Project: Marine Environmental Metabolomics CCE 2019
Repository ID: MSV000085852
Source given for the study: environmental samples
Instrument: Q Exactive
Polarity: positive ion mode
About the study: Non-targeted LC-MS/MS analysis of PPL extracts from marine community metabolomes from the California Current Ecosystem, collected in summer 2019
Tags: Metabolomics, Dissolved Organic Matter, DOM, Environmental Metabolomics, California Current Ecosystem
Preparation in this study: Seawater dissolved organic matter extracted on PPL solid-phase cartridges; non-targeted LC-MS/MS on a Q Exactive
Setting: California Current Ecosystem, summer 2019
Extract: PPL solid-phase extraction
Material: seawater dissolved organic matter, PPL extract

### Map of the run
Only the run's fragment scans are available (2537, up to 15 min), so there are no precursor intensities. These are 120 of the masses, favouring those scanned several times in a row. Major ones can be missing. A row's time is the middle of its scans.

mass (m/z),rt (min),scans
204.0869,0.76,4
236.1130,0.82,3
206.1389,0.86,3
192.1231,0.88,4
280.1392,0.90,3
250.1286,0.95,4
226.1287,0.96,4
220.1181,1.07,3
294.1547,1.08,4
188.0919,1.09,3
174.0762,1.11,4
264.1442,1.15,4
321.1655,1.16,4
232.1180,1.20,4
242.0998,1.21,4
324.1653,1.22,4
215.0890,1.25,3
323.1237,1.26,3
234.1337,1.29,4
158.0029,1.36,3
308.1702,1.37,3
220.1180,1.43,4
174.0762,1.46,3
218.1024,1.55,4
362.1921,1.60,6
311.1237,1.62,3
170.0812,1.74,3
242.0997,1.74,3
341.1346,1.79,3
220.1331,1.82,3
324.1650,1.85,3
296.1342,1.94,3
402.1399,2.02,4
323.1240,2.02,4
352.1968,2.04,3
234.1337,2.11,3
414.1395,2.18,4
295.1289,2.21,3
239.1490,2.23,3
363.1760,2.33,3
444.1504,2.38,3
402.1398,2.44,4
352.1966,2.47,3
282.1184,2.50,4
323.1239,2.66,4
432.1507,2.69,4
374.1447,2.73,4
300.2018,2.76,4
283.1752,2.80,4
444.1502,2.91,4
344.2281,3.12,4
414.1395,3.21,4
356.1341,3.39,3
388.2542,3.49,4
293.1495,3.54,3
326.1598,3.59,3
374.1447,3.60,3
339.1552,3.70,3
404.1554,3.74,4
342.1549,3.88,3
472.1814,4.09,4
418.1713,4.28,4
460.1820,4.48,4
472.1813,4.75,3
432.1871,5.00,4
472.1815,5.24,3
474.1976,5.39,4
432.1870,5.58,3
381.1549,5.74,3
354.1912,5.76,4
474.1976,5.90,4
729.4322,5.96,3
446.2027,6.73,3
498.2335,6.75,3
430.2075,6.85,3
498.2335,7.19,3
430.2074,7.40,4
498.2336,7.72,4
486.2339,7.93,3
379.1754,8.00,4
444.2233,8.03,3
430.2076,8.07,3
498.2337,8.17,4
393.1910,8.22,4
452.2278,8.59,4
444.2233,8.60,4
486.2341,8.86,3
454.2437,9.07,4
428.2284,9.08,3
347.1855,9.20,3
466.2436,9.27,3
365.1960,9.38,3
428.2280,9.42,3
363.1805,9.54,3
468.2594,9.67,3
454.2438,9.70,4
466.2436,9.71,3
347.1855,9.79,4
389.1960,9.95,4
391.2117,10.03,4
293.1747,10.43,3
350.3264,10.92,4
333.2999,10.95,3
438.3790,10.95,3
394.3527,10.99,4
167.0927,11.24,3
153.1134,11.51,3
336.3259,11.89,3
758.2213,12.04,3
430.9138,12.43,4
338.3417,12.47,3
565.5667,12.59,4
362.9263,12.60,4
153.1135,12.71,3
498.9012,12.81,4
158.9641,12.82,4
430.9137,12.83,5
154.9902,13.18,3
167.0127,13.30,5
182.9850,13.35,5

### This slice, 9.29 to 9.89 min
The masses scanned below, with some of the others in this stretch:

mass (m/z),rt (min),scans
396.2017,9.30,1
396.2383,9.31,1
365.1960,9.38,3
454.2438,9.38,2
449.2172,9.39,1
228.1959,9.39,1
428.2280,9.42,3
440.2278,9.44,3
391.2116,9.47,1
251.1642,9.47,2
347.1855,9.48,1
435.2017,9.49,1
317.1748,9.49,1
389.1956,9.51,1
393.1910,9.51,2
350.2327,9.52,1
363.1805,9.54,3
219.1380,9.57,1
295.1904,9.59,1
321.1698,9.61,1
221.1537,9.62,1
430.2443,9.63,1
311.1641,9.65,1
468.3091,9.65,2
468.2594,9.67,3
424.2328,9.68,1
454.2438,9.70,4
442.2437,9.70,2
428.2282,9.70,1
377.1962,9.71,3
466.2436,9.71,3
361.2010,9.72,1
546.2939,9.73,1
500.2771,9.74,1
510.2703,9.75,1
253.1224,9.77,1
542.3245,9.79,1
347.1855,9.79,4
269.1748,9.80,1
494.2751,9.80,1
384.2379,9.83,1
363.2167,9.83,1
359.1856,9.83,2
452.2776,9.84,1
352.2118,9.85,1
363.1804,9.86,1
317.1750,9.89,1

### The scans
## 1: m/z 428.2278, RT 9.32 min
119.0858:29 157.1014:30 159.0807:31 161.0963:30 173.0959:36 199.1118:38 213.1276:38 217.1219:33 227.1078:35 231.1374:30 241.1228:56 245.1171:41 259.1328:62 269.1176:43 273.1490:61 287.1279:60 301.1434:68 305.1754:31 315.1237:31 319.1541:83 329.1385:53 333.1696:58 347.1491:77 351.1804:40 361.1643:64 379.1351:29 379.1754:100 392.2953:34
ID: Likely formula C21H30O8 ([M+NH4]+, ion C21H34NO8+).
Annotated peaks: 119.0858 = C9H11+; 157.1014 = C12H13+; 159.0807 = C11H11O+; 161.0963 = C11H13O+; 173.0959 = C12H13O+; 199.1118 = C14H15O+; 213.1276 = C15H17O+; 227.1078 = C15H15O2+; 301.1434 = C18H21O4+; 305.1754 = C18H25O4+; 315.1237 = C18H19O5+; 319.1541 = C18H23O5+; 329.1385 = C19H21O5+; 333.1696 = C19H25O5+; 347.1491 = C19H23O6+; 351.1804 = C19H27O6+ (loss of C2H7NO2); 379.1754 = C20H27O7+

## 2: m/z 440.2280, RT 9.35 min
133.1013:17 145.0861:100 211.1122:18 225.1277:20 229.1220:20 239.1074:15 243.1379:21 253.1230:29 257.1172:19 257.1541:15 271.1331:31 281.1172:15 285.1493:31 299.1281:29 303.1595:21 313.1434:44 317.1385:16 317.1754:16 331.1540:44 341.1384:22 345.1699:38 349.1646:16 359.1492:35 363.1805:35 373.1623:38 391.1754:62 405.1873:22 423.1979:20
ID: Likely formula C22H30O8 ([M+NH4]+, ion C22H34NO8+).
Annotated peaks: 133.1013 = C10H13+; 145.0861 = C7H13O3+; 211.1122 = C15H15O+; 225.1277 = C16H17O+; 239.1074 = C16H15O2+; 243.1379 = C16H19O2+; 257.1541 = C17H21O2+; 303.1595 = C18H23O4+; 313.1434 = C19H21O4+; 317.1754 = C19H25O4+; 331.1540 = C19H23O5+; 341.1384 = C20H21O5+; 345.1699 = C20H25O5+; 349.1646 = C19H25O6+ (loss of C3H9NO2); 359.1492 = C20H23O6+; 363.1805 = C20H27O6+ (loss of C2H7NO2); 391.1754 = C21H27O7+

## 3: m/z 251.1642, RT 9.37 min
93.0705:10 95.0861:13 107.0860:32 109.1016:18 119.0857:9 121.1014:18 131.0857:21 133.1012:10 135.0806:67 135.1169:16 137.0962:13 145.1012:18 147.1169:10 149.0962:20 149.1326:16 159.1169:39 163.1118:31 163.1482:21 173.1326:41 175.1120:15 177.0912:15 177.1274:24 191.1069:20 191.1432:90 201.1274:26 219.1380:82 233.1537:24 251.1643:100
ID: Likely formula C15H22O3 ([M+H]+, ion C15H23O3+).
Annotated peaks: 93.0705 = C7H9+; 95.0861 = C7H11+; 107.0860 = C8H11+; 109.1016 = C8H13+; 119.0857 = C9H11+; 121.1014 = C9H13+; 131.0857 = C10H11+; 133.1012 = C10H13+; 135.0806 = C9H11O+; 135.1169 = C10H15+; 137.0962 = C9H13O+; 145.1012 = C11H13+; 147.1169 = C11H15+; 149.0962 = C10H13O+; 149.1326 = C11H17+; 159.1169 = C12H15+ (loss of C3H8O3); 163.1118 = C11H15O+ (loss of C4H8O2); 163.1482 = C12H19+ (loss of C3H4O3); 173.1326 = C13H17+ (loss of C2H6O3); 175.1120 = C12H15O+ (loss of C3H8O2); 177.0912 = C11H13O2+ (loss of C4H10O); 177.1274 = C12H17O+ (loss of C3H6O2); 191.1069 = C12H15O2+ (loss of C3H8O); 191.1432 = C13H19O+ (loss of C2H4O2); 201.1274 = C14H17O+; 219.1380 = C14H19O2+ (loss of CH4O); 233.1537 = C15H21O2+ (loss of H2O); 251.1643 = C15H23O3+ (precursor)

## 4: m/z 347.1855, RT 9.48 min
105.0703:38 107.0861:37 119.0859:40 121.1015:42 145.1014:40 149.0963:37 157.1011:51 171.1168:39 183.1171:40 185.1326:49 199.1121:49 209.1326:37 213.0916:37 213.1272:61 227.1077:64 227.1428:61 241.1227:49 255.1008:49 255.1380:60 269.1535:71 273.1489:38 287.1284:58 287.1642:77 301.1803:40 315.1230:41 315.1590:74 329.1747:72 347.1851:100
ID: Composition C20H27O5+; not identified further.
Annotated peaks: 105.0703 = C8H9+; 107.0861 = C8H11+; 119.0859 = C9H11+; 121.1015 = C9H13+; 145.1014 = C11H13+; 149.0963 = C10H13O+; 157.1011 = C12H13+; 171.1168 = C13H15+; 183.1171 = C14H15+; 185.1326 = C14H17+; 199.1121 = C14H15O+; 209.1326 = C16H17+; 213.0916 = C14H13O2+; 227.1077 = C15H15O2+; 241.1227 = C16H17O2+; 255.1380 = C17H19O2+ (loss of C3H8O3); 269.1535 = C18H21O2+ (loss of C2H6O3); 273.1489 = C17H21O3+ (loss of C3H6O2); 287.1284 = C17H19O4+ (loss of C3H8O); 287.1642 = C18H23O3+ (loss of C2H4O2); 301.1803 = C19H25O3+ (loss of CH2O2); 315.1590 = C19H23O4+ (loss of CH4O); 329.1747 = C20H25O4+ (loss of H2O); 347.1851 = C20H27O5+ (precursor)

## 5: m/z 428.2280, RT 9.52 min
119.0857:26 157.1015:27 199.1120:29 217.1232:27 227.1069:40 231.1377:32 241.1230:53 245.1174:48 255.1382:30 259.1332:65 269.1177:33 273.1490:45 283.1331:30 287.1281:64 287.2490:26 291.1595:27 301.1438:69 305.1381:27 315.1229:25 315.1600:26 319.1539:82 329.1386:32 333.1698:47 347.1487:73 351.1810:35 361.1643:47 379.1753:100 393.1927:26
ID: Likely formula C21H30O8 ([M+NH4]+, ion C21H34NO8+).
Annotated peaks: 119.0857 = C9H11+; 157.1015 = C12H13+; 199.1120 = C14H15O+; 217.1232 = C14H17O2+; 227.1069 = C15H15O2+; 283.1331 = C18H19O3+; 291.1595 = C17H23O4+; 301.1438 = C18H21O4+; 315.1229 = C18H19O5+; 315.1600 = C19H23O4+; 319.1539 = C18H23O5+; 329.1386 = C19H21O5+; 333.1698 = C19H25O5+; 351.1810 = C19H27O6+ (loss of C2H7NO2); 379.1753 = C20H27O7+; 393.1927 = C21H29O7+ (loss of H2O + NH3)

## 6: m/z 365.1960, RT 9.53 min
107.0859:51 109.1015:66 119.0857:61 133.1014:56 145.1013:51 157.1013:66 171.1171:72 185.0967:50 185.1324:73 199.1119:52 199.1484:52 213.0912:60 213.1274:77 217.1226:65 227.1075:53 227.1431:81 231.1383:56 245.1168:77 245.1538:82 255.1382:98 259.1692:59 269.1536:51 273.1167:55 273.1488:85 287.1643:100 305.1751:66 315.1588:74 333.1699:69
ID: Likely formula C20H28O6 ([M+H]+, ion C20H29O6+).
Annotated peaks: 107.0859 = C8H11+; 109.1015 = C8H13+; 119.0857 = C9H11+; 133.1014 = C10H13+; 145.1013 = C11H13+; 157.1013 = C12H13+; 171.1171 = C13H15+; 185.0967 = C13H13O+; 185.1324 = C14H17+; 199.1119 = C14H15O+; 199.1484 = C15H19+; 213.1274 = C15H17O+; 217.1226 = C14H17O2+; 227.1431 = C16H19O+; 231.1383 = C15H19O2+; 245.1538 = C16H21O2+; 255.1382 = C17H19O2+; 259.1692 = C17H23O2+; 269.1536 = C18H21O2+; 273.1488 = C17H21O3+ (loss of C3H8O3); 287.1643 = C18H23O3+ (loss of C2H6O3); 305.1751 = C18H25O4+ (loss of C2H4O2); 333.1699 = C19H25O5+ (loss of CH4O)

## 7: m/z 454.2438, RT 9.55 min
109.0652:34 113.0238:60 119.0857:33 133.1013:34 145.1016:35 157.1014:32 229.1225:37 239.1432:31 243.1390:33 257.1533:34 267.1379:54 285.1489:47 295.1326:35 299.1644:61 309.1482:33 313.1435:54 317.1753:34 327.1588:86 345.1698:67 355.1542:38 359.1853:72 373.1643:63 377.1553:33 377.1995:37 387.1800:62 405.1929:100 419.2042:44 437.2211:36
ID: Likely formula C23H32O8 ([M+NH4]+, ion C23H36NO8+).
Annotated peaks: 109.0652 = C7H9O+; 113.0238 = C5H5O3+; 119.0857 = C9H11+; 133.1013 = C10H13+; 145.1016 = C11H13+; 157.1014 = C12H13+; 229.1225 = C15H17O2+; 239.1432 = C17H19O+; 243.1390 = C16H19O2+; 317.1753 = C19H25O4+; 345.1698 = C20H25O5+; 355.1542 = C21H23O5+; 359.1853 = C21H27O5+; 405.1929 = C22H29O7+

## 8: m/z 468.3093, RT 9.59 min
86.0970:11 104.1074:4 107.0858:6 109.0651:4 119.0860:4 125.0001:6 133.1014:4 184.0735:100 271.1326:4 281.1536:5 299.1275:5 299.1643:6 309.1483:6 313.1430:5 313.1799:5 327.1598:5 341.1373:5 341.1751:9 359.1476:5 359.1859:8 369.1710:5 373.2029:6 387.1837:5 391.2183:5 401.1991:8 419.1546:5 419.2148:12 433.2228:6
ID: lysophosphatidylcholine; LPC 14:0; C22H46NO7P; [M+H]+.
Annotated peaks: 86.0970 = C5H12N+; 104.1074 = C5H14NO+; 107.0858 = C8H11+; 109.0651 = C7H9O+; 119.0860 = C9H11+; 125.0001 = C2H6O4P+; 133.1014 = C10H13+; 184.0735 = C5H15NO4P+; 271.1326 = C10H24O6P+; 299.1275 = C11H24O7P+; 309.1483 = C13H26O6P+; 313.1430 = C12H26O7P+; 313.1799 = C13H30O6P+

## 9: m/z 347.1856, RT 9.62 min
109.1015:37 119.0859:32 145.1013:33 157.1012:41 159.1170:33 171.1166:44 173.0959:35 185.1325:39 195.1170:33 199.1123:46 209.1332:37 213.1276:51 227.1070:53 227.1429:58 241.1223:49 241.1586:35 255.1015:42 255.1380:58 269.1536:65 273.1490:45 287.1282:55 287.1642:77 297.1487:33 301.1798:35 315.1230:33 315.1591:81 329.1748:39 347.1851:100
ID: Composition C20H27O5+; not identified further.
Annotated peaks: 109.1015 = C8H13+; 119.0859 = C9H11+; 145.1013 = C11H13+; 157.1012 = C12H13+; 159.1170 = C12H15+; 171.1166 = C13H15+; 173.0959 = C12H13O+; 185.1325 = C14H17+; 195.1170 = C15H15+; 199.1123 = C14H15O+; 209.1332 = C16H17+; 213.1276 = C15H17O+; 227.1070 = C15H15O2+; 241.1223 = C16H17O2+; 255.1380 = C17H19O2+ (loss of C3H8O3); 269.1536 = C18H21O2+ (loss of C2H6O3); 273.1490 = C17H21O3+ (loss of C3H6O2); 287.1282 = C17H19O4+ (loss of C3H8O); 287.1642 = C18H23O3+ (loss of C2H4O2); 297.1487 = C19H21O3+; 301.1798 = C19H25O3+ (loss of CH2O2); 315.1591 = C19H23O4+ (loss of CH4O); 329.1748 = C20H25O4+ (loss of H2O); 347.1851 = C20H27O5+ (precursor)

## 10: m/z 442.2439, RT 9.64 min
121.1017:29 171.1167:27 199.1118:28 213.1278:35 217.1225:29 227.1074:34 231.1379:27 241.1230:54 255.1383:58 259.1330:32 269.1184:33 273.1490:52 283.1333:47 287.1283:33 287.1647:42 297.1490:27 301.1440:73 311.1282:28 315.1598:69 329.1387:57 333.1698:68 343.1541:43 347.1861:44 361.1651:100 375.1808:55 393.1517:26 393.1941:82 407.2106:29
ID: Likely formula C22H32O8 ([M+NH4]+, ion C22H36NO8+).
Annotated peaks: 121.1017 = C9H13+; 171.1167 = C13H15+; 199.1118 = C14H15O+; 213.1278 = C15H17O+; 217.1225 = C14H17O2+; 227.1074 = C15H15O2+; 231.1379 = C15H19O2+; 241.1230 = C16H17O2+; 297.1490 = C19H21O3+; 311.1282 = C19H19O4+; 315.1598 = C19H23O4+; 329.1387 = C19H21O5+; 333.1698 = C19H25O5+; 343.1541 = C20H23O5+; 347.1861 = C20H27O5+; 361.1651 = C20H25O6+; 375.1808 = C21H27O6+

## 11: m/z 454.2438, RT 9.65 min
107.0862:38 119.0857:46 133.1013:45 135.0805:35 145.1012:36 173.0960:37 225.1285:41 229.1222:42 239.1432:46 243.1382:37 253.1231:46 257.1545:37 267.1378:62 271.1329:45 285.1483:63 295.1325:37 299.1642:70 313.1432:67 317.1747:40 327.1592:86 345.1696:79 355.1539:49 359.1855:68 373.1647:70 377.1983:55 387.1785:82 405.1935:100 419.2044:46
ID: Likely formula C23H32O8 ([M+NH4]+, ion C23H36NO8+).
Annotated peaks: 107.0862 = C8H11+; 119.0857 = C9H11+; 133.1013 = C10H13+; 135.0805 = C9H11O+; 145.1012 = C11H13+; 173.0960 = C12H13O+; 225.1285 = C16H17O+; 239.1432 = C17H19O+; 243.1382 = C16H19O2+; 257.1545 = C17H21O2+; 317.1747 = C19H25O4+; 327.1592 = C20H23O4+; 345.1696 = C20H25O5+; 355.1539 = C21H23O5+; 359.1855 = C21H27O5+; 373.1647 = C21H25O6+; 377.1983 = C21H29O6+ (loss of C2H7NO2); 405.1935 = C22H29O7+

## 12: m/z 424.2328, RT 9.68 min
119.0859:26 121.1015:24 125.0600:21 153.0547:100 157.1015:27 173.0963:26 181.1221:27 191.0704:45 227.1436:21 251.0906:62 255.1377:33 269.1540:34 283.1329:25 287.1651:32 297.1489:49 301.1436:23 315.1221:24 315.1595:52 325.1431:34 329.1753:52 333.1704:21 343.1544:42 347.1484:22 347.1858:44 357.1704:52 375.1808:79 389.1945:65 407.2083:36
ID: Likely formula C22H30O7 ([M+NH4]+, ion C22H34NO7+).
Annotated peaks: 119.0859 = C9H11+; 121.1015 = C9H13+; 125.0600 = C7H9O2+; 153.0547 = C8H9O3+; 157.1015 = C12H13+; 173.0963 = C12H13O+; 181.1221 = C11H17O2+; 191.0704 = C11H11O3+; 227.1436 = C16H19O+; 287.1651 = C18H23O3+; 297.1489 = C19H21O3+; 315.1595 = C19H23O4+; 329.1753 = C20H25O4+; 333.1704 = C19H25O5+ (loss of C3H9NO2); 343.1544 = C20H23O5+; 347.1858 = C20H27O5+ (loss of C2H7NO2); 357.1704 = C21H25O5+; 375.1808 = C21H27O6+; 407.2083 = C22H31O7+ (loss of NH3)

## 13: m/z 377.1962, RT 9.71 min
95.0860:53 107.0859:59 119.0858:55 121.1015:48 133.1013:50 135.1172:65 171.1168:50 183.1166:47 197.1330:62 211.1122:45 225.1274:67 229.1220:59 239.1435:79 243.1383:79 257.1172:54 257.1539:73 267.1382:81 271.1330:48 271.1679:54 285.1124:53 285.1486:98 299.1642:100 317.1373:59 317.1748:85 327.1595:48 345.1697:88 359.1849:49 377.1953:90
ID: Composition C21H29O6+; not identified further.
Annotated peaks: 95.0860 = C7H11+; 107.0859 = C8H11+; 119.0858 = C9H11+; 121.1015 = C9H13+; 133.1013 = C10H13+; 135.1172 = C10H15+; 171.1168 = C13H15+; 183.1166 = C14H15+; 197.1330 = C15H17+; 211.1122 = C15H15O+; 225.1274 = C16H17O+; 239.1435 = C17H19O+; 243.1383 = C16H19O2+; 257.1172 = C16H17O3+; 257.1539 = C17H21O2+; 267.1382 = C18H19O2+; 271.1330 = C17H19O3+; 285.1486 = C18H21O3+ (loss of C3H8O3); 299.1642 = C19H23O3+ (loss of C2H6O3); 317.1748 = C19H25O4+ (loss of C2H4O2); 327.1595 = C20H23O4+; 345.1697 = C20H25O5+ (loss of CH4O); 377.1953 = C21H29O6+ (precursor)

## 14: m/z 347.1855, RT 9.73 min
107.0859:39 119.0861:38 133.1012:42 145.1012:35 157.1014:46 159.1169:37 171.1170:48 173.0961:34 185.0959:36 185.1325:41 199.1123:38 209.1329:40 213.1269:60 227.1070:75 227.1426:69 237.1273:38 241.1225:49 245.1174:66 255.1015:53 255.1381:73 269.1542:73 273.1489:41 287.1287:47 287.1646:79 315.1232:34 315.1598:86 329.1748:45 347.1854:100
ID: Composition C20H27O5+; not identified further.
Annotated peaks: 107.0859 = C8H11+; 119.0861 = C9H11+; 133.1012 = C10H13+; 145.1012 = C11H13+; 157.1014 = C12H13+; 159.1169 = C12H15+; 171.1170 = C13H15+; 173.0961 = C12H13O+; 185.0959 = C13H13O+; 185.1325 = C14H17+; 199.1123 = C14H15O+; 209.1329 = C16H17+; 227.1070 = C15H15O2+; 237.1273 = C17H17O+; 241.1225 = C16H17O2+; 245.1174 = C15H17O3+; 255.1381 = C17H19O2+ (loss of C3H8O3); 269.1542 = C18H21O2+ (loss of C2H6O3); 273.1489 = C17H21O3+ (loss of C3H6O2); 287.1287 = C17H19O4+ (loss of C3H8O); 287.1646 = C18H23O3+ (loss of C2H4O2); 315.1598 = C19H23O4+ (loss of CH4O); 329.1748 = C20H25O4+ (loss of H2O); 347.1854 = C20H27O5+ (precursor)

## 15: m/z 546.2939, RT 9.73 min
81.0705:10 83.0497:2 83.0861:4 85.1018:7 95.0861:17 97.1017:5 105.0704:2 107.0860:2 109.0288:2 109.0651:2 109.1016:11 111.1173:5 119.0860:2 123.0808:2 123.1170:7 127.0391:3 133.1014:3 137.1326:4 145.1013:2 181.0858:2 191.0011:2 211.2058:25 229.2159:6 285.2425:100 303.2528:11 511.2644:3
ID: Tentatively the lipid SQMG 14:0 (C23H44O11S, [M+NH4]+).
Annotated peaks: 81.0705 = C6H9+; 85.1018 = C6H13+; 95.0861 = C7H11+; 97.1017 = C7H13+; 109.1016 = C8H13+; 111.1173 = C8H15+; 123.1170 = C9H15+; 137.1326 = C10H17+; 211.2058 = C14H27O+; 285.2425 = C17H33O3+

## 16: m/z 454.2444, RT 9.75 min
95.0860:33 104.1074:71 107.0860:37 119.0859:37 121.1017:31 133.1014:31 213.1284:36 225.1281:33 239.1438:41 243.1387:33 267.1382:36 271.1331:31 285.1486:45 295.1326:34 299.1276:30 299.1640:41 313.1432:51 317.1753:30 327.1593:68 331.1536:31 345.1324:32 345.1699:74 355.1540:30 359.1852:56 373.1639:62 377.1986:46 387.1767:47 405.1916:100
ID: Composition C23H36NO8+; not identified further.
Annotated peaks: 95.0860 = C7H11+; 107.0860 = C8H11+; 119.0859 = C9H11+; 121.1017 = C9H13+; 133.1014 = C10H13+; 213.1284 = C15H17O+; 225.1281 = C16H17O+; 239.1438 = C17H19O+; 243.1387 = C16H19O2+; 317.1753 = C19H25O4+; 327.1593 = C20H23O4+; 345.1699 = C20H25O5+; 355.1540 = C21H23O5+; 359.1852 = C21H27O5+; 377.1986 = C21H29O6+ (loss of C2H7NO2); 405.1916 = C22H29O7+

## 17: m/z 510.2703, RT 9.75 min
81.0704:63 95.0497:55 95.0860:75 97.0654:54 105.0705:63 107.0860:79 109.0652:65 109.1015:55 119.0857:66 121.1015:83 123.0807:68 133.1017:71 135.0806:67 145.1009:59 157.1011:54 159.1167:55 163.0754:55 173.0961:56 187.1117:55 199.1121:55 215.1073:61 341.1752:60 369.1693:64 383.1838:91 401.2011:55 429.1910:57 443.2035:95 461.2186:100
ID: Likely formula C26H36O9 ([M+NH4]+, ion C26H40NO9+). A better scan would help confirm this.
Annotated peaks: 81.0704 = C6H9+; 95.0497 = C6H7O+; 95.0860 = C7H11+; 97.0654 = C6H9O+; 105.0705 = C8H9+; 107.0860 = C8H11+; 109.0652 = C7H9O+; 109.1015 = C8H13+; 119.0857 = C9H11+; 121.1015 = C9H13+; 123.0807 = C8H11O+; 133.1017 = C10H13+; 135.0806 = C9H11O+; 145.1009 = C11H13+; 157.1011 = C12H13+; 159.1167 = C12H15+; 163.0754 = C10H11O2+; 173.0961 = C12H13O+; 187.1117 = C13H15O+; 199.1121 = C14H15O+; 215.1073 = C14H15O2+; 429.1910 = C24H29O7+; 461.2186 = C25H33O8+

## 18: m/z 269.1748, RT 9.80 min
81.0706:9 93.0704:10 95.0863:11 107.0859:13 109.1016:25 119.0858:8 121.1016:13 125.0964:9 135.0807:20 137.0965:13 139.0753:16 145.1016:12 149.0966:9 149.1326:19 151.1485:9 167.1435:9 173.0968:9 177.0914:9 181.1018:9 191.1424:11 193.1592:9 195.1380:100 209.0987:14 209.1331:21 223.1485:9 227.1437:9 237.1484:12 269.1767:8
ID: Likely formula C15H24O4 ([M+H]+, ion C15H25O4+).
Annotated peaks: 81.0706 = C6H9+; 93.0704 = C7H9+; 95.0863 = C7H11+; 107.0859 = C8H11+; 109.1016 = C8H13+; 119.0858 = C9H11+; 121.1016 = C9H13+; 125.0964 = C8H13O+; 135.0807 = C9H11O+; 137.0965 = C9H13O+; 139.0753 = C8H11O2+; 145.1016 = C11H13+; 149.0966 = C10H13O+; 149.1326 = C11H17+; 151.1485 = C11H19+; 167.1435 = C11H19O+; 173.0968 = C12H13O+; 181.1018 = C14H13+; 193.1592 = C13H21O+ (loss of C2H4O3); 195.1380 = C12H19O2+ (loss of C3H6O2); 269.1767 = C15H25O4+ (precursor)

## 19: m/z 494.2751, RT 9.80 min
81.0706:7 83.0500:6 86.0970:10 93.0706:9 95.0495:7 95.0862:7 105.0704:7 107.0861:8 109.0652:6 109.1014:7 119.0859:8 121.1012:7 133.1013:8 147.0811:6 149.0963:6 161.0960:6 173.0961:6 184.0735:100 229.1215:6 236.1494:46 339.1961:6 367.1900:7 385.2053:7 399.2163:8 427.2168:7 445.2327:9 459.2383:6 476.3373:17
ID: Fragments with one fitting formula: 133.1013 C10H13+, 121.1012 C9H13+, 119.0859 C9H11+, 109.1014 C8H13+, 109.0652 C7H9O+, 107.0861 C8H11+, 105.0704 C8H9+, 95.0862 C7H11+, 95.0495 C6H7O+, 93.0706 C7H9+, 86.0970 C5H12N+, 83.0500 C5H7O+, 81.0706 C6H9+.

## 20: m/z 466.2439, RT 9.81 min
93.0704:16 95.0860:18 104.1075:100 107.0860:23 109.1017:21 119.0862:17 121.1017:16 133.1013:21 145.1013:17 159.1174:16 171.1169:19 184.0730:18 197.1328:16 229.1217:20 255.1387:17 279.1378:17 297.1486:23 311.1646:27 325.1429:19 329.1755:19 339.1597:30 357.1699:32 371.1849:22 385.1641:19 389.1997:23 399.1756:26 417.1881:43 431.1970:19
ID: Composition C24H36NO8+; not identified further.
Annotated peaks: 93.0704 = C7H9+; 95.0860 = C7H11+; 107.0860 = C8H11+; 109.1017 = C8H13+; 119.0862 = C9H11+; 121.1017 = C9H13+; 133.1013 = C10H13+; 145.1013 = C11H13+; 159.1174 = C12H15+; 171.1169 = C13H15+; 197.1328 = C15H17+; 255.1387 = C17H19O2+; 329.1755 = C20H25O4+; 339.1597 = C21H23O4+; 357.1699 = C21H25O5+

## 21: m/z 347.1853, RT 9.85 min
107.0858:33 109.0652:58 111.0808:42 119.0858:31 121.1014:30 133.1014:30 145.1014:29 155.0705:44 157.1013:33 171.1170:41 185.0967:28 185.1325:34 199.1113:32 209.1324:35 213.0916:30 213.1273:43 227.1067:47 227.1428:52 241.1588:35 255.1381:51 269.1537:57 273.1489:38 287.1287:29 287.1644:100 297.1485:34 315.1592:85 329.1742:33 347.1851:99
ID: Composition C20H27O5+; not identified further.
Annotated peaks: 107.0858 = C8H11+; 109.0652 = C7H9O+; 111.0808 = C7H11O+; 119.0858 = C9H11+; 121.1014 = C9H13+; 133.1014 = C10H13+; 145.1014 = C11H13+; 155.0705 = C8H11O3+; 157.1013 = C12H13+; 171.1170 = C13H15+; 185.0967 = C13H13O+; 185.1325 = C14H17+; 209.1324 = C16H17+; 213.0916 = C14H13O2+; 213.1273 = C15H17O+; 227.1067 = C15H15O2+; 241.1588 = C17H21O+; 255.1381 = C17H19O2+ (loss of C3H8O3); 269.1537 = C18H21O2+ (loss of C2H6O3); 273.1489 = C17H21O3+ (loss of C3H6O2); 287.1287 = C17H19O4+ (loss of C3H8O); 287.1644 = C18H23O3+ (loss of C2H4O2); 297.1485 = C19H21O3+; 315.1592 = C19H23O4+ (loss of CH4O); 347.1851 = C20H27O5+ (precursor)

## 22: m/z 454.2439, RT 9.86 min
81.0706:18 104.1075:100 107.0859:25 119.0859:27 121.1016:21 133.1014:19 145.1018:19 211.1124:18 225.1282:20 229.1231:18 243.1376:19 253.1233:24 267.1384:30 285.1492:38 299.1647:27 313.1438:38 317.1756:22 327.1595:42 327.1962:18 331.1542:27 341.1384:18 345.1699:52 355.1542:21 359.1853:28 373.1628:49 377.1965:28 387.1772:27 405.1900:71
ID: Composition C23H36NO8+; not identified further.
Annotated peaks: 81.0706 = C6H9+; 107.0859 = C8H11+; 119.0859 = C9H11+; 121.1016 = C9H13+; 133.1014 = C10H13+; 145.1018 = C11H13+; 211.1124 = C15H15O+; 225.1282 = C16H17O+; 229.1231 = C15H17O2+; 317.1756 = C19H25O4+; 327.1595 = C20H23O4+; 327.1962 = C21H27O3+; 341.1384 = C20H21O5+; 345.1699 = C20H25O5+; 355.1542 = C21H23O5+; 359.1853 = C21H27O5+; 377.1965 = C21H29O6+ (loss of C2H7NO2)

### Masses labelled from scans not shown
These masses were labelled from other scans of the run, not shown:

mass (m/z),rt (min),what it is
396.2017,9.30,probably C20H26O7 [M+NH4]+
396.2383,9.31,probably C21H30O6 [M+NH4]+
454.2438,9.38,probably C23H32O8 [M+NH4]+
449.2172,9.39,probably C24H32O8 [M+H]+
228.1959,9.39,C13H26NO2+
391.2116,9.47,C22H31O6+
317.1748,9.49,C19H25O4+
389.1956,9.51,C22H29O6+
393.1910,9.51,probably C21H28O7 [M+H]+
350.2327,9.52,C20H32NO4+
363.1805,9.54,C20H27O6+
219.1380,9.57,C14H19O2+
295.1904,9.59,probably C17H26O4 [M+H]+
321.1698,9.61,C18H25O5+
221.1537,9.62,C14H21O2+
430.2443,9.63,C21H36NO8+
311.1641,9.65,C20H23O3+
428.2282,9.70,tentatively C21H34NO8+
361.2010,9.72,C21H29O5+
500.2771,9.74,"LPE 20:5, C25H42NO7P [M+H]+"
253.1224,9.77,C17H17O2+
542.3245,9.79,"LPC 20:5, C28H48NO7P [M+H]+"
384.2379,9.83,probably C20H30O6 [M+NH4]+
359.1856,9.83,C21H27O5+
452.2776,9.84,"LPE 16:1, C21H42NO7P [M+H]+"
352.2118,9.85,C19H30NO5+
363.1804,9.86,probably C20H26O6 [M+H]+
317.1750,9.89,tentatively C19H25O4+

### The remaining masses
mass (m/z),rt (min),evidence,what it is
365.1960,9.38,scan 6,probably C20H28O6 [M+H]+
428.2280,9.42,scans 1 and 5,probably C21H30O8 [M+NH4]+
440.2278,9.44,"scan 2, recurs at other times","probably C22H30O8 [M+NH4]+ (perhaps background, or a peak's tail)"
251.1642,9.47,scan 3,probably C15H22O3 [M+H]+
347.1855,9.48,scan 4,C20H27O5+
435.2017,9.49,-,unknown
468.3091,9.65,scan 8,"LPC 14:0, C22H46NO7P [M+H]+"
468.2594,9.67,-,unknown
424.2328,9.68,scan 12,probably C22H30O7 [M+NH4]+
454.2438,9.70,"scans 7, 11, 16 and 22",probably C23H32O8 [M+NH4]+
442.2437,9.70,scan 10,probably C22H32O8 [M+NH4]+
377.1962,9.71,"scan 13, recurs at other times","C21H29O6+ (perhaps background, or a peak's tail)"
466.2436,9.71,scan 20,C24H36NO8+
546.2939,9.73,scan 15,"tentatively SQMG 14:0, C23H44O11S [M+NH4]+"
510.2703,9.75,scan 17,probably C26H36O9 [M+NH4]+
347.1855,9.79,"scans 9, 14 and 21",C20H27O5+
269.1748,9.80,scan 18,probably C15H24O4 [M+H]+
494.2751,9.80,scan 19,unknown
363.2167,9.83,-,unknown